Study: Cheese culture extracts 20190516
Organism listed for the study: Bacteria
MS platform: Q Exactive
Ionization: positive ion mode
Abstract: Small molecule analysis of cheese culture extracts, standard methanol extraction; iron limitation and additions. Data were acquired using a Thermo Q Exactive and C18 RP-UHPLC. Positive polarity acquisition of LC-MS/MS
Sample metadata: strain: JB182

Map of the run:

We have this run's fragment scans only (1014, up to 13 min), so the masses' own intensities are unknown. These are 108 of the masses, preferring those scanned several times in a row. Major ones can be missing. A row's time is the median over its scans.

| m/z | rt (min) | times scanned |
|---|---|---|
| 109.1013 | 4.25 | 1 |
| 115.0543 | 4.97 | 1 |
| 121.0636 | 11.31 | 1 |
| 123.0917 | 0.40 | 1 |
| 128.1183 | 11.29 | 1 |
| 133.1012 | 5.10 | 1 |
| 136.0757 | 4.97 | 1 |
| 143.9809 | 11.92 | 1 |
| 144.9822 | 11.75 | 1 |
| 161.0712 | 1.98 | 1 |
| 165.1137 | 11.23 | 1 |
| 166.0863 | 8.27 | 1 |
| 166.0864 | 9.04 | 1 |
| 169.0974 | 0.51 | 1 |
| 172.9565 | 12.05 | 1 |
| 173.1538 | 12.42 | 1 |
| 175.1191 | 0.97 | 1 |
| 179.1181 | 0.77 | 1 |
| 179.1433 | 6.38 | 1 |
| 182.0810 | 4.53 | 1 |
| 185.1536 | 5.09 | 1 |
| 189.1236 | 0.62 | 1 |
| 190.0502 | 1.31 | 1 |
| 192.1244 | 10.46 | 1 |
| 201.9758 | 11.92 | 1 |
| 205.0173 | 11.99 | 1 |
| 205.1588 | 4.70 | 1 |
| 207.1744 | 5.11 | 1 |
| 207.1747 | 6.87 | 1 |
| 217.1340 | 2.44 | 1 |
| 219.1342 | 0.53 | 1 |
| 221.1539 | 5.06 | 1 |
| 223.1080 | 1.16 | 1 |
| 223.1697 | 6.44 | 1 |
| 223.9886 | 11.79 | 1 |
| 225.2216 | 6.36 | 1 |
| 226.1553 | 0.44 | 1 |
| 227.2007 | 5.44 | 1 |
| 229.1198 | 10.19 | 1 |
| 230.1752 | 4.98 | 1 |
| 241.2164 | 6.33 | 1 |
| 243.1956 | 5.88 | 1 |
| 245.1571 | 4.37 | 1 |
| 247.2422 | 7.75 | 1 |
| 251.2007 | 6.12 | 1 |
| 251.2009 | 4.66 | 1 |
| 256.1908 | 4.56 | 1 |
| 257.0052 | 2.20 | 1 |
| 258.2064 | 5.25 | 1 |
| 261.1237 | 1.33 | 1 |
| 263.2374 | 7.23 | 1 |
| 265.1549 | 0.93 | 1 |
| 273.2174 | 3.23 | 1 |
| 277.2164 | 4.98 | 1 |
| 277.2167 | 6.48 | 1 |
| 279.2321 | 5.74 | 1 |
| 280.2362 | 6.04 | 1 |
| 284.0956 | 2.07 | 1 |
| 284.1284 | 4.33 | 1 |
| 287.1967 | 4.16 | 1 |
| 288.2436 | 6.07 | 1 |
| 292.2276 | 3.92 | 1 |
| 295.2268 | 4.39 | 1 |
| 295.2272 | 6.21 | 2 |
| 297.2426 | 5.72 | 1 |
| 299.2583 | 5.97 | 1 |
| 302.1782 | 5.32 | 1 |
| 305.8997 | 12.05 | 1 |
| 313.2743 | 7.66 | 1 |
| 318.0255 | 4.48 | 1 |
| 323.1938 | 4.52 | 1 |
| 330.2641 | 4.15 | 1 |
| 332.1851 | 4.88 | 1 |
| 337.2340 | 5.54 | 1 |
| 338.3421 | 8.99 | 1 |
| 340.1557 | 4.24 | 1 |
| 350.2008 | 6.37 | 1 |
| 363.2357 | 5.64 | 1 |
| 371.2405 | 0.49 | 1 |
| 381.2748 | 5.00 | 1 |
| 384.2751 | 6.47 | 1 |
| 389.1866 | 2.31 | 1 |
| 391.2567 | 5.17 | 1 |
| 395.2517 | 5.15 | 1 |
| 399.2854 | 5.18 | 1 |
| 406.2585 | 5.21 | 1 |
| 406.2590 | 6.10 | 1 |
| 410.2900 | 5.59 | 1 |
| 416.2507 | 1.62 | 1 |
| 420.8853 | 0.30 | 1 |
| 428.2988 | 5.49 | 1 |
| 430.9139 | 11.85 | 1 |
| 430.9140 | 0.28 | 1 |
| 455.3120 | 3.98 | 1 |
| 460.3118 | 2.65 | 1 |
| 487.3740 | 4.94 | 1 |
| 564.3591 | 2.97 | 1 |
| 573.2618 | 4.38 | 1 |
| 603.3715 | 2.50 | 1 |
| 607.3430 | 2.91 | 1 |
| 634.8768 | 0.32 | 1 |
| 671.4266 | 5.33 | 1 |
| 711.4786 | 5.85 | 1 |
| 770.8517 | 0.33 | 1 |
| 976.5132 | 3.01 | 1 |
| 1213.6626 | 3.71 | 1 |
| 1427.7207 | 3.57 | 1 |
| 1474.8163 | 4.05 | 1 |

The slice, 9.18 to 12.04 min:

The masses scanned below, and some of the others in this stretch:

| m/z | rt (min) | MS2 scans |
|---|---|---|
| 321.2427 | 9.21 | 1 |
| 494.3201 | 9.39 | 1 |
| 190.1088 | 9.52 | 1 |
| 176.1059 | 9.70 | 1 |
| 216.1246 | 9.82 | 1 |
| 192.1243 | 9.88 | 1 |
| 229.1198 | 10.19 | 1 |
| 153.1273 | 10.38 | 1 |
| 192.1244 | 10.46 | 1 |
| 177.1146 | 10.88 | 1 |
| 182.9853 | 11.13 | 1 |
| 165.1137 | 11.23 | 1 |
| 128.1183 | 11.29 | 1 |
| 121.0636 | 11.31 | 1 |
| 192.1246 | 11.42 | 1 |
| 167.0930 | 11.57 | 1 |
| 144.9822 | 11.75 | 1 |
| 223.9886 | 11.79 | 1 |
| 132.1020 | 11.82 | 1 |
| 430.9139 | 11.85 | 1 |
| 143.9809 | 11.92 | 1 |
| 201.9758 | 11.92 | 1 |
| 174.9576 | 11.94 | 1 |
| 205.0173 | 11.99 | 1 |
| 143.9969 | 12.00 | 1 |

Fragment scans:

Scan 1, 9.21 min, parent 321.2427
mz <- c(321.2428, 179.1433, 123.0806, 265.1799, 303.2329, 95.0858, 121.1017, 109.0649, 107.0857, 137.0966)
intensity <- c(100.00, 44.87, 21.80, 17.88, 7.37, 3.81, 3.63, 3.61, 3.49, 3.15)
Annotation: Ion formula C20H33O3+; adduct and structure open.
Fragment ions: m/z 321.2428 C20H33O3+ (precursor) | m/z 303.2329 C20H31O2+ loss of H2O | m/z 265.1799 C16H25O3+ loss of C4H8 | m/z 179.1433 C12H19O+ loss of C8H14O2 | m/z 137.0966 C9H13O+ loss of C11H20O2 | m/z 123.0806 C8H11O+ loss of C12H22O2 | m/z 121.1017 C9H13+ | m/z 109.0649 C7H9O+ | m/z 107.0857 C8H11+ | m/z 95.0858 C7H11+

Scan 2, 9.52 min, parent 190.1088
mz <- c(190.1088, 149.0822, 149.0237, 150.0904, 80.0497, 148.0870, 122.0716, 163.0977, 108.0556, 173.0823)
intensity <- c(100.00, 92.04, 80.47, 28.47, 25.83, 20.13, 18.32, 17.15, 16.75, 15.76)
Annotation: Ion formula C9H12N5+; adduct and structure open.
Fragment ions: m/z 190.1088 C9H12N5+ (precursor) | m/z 173.0823 C9H9N4+ loss of NH3 | m/z 163.0977 C8H11N4+ loss of HCN | m/z 150.0904 C7H10N4+• | m/z 149.0822 C7H9N4+ loss of C2H3N | m/z 148.0870 C8H10N3+ loss of CH2N2 | m/z 122.0716 C6H8N3+ loss of C3H4N2 | m/z 108.0556 C5H6N3+ loss of C4H6N2 | m/z 80.0497 C5H6N+ loss of C4H6N4

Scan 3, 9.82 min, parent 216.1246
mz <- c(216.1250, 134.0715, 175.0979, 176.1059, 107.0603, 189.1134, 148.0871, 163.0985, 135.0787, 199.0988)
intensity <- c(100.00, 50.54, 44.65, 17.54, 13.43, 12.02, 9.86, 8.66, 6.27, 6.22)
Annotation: Ion formula C11H14N5+; adduct and structure open.
Fragment ions: m/z 216.1250 C11H14N5+ (precursor) | m/z 199.0988 C11H11N4+ loss of NH3 | m/z 189.1134 C10H13N4+ loss of HCN | m/z 176.1059 C9H12N4+• | m/z 175.0979 C9H11N4+ loss of C2H3N | m/z 163.0985 C8H11N4+ loss of C3H3N | m/z 148.0871 C8H10N3+ loss of C3H4N2 | m/z 135.0787 C7H9N3+• | m/z 134.0715 C7H8N3+ loss of C4H6N2 | m/z 107.0603 C6H7N2+ loss of C5H7N3

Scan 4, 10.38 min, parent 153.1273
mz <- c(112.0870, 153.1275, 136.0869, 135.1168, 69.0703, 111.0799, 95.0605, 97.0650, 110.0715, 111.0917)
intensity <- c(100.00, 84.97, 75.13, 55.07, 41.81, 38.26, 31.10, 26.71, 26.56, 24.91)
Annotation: Precursor loses H2O to 135.1168, C3H6 to 111.0799, C4H8 to 97.0650. Fragments with one fitting formula: 135.1168 C10H15+, 112.0870 C5H10N3+, 111.0917 C6H11N2+, 110.0715 C5H8N3+, 97.0650 C6H9O+, 95.0605 C5H7N2+, 69.0703 C5H9+. Often a marker: 110.0715 (histidine immonium); isomers are possible.

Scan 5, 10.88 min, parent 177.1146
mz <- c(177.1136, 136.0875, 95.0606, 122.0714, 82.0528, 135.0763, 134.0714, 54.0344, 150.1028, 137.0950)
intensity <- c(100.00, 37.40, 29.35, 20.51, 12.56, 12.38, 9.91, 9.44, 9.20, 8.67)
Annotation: Ion formula C9H13N4+; adduct and structure open.
Fragment ions: m/z 177.1136 C9H13N4+ (precursor) | m/z 150.1028 C8H12N3+ loss of HCN | m/z 137.0950 C7H11N3+• | m/z 136.0875 C7H10N3+ loss of C2H3N | m/z 134.0714 C7H8N3+ loss of C2H5N | m/z 122.0714 C6H8N3+ loss of C3H5N | m/z 95.0606 C5H7N2+ loss of C4H6N2 | m/z 54.0344 C3H4N+ loss of C6H9N3

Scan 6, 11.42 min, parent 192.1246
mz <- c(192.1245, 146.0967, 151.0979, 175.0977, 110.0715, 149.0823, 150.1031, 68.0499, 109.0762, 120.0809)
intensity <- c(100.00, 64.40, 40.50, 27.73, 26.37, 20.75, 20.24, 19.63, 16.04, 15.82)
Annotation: Ion formula probably C9H14N5+.
Fragment ions: m/z 192.1245 C9H14N5+ (precursor) | m/z 175.0977 C9H11N4+ loss of NH3 | m/z 151.0979 C7H11N4+ loss of C2H3N | m/z 150.1031 C8H12N3+ loss of CH2N2 | m/z 149.0823 C7H9N4+ loss of C2H5N | m/z 110.0715 C5H8N3+ loss of C4H6N2 | m/z 109.0762 C6H9N2+ loss of C3H5N3 | m/z 68.0499 C4H6N+ loss of C5H8N4

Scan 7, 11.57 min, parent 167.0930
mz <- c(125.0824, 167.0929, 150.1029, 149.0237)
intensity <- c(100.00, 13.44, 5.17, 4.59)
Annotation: Ion C7H11N4O+, likely [M+H]+ of C7H10N4O; structure open.
Possible structures for C7H10N4O [M+H]+ (probability): 6% CC(=O)Nc1nc(C)nc(C)n1 (in silico) | 5% CC(=O)Nc1nnc(C)c(C)n1 (in silico) | 4% N-[6-(methylamino)pyrimidin-4-yl]acetamide, CNc1cc(NC(C)=O)ncn1 | 85% not listed
Fragment ions: m/z 167.0929 C7H11N4O+ (precursor) | m/z 125.0824 C5H9N4+ loss of C2H2O

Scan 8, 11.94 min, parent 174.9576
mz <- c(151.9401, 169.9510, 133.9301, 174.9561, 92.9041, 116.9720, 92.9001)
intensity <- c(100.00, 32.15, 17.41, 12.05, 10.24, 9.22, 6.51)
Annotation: Likely inorganic or metal-containing ion.

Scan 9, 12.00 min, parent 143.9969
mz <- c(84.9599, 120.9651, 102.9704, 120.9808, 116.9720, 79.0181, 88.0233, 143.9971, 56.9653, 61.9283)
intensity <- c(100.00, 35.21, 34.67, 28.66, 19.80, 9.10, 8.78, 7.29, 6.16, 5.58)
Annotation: Likely inorganic or metal-containing ion.

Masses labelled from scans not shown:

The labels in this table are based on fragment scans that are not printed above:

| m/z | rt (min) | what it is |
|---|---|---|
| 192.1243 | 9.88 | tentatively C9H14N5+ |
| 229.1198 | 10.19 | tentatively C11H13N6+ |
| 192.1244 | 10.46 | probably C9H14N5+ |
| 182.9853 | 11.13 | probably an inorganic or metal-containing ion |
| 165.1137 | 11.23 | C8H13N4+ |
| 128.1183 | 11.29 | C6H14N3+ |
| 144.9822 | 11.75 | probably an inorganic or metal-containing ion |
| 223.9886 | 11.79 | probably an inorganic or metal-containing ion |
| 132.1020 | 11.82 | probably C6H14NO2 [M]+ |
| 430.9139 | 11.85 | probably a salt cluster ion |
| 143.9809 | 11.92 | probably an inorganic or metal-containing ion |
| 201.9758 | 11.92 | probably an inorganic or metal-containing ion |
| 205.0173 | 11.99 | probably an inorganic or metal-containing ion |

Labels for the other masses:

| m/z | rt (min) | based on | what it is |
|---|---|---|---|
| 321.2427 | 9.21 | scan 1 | C20H33O3+ |
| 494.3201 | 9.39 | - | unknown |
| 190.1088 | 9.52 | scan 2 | C9H12N5+ |
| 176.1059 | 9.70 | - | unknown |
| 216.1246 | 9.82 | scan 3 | C11H14N5+ |
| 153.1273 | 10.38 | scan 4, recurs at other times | unknown (perhaps background, or a peak's tail) |
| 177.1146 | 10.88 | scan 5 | C9H13N4+ |
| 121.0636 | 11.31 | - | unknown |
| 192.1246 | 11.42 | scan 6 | tentatively C9H14N5+ |
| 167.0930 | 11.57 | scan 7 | probably C7H10N4O [M+H]+ |
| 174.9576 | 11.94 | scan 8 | probably an inorganic or metal-containing ion |
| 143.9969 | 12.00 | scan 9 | probably an inorganic or metal-containing ion |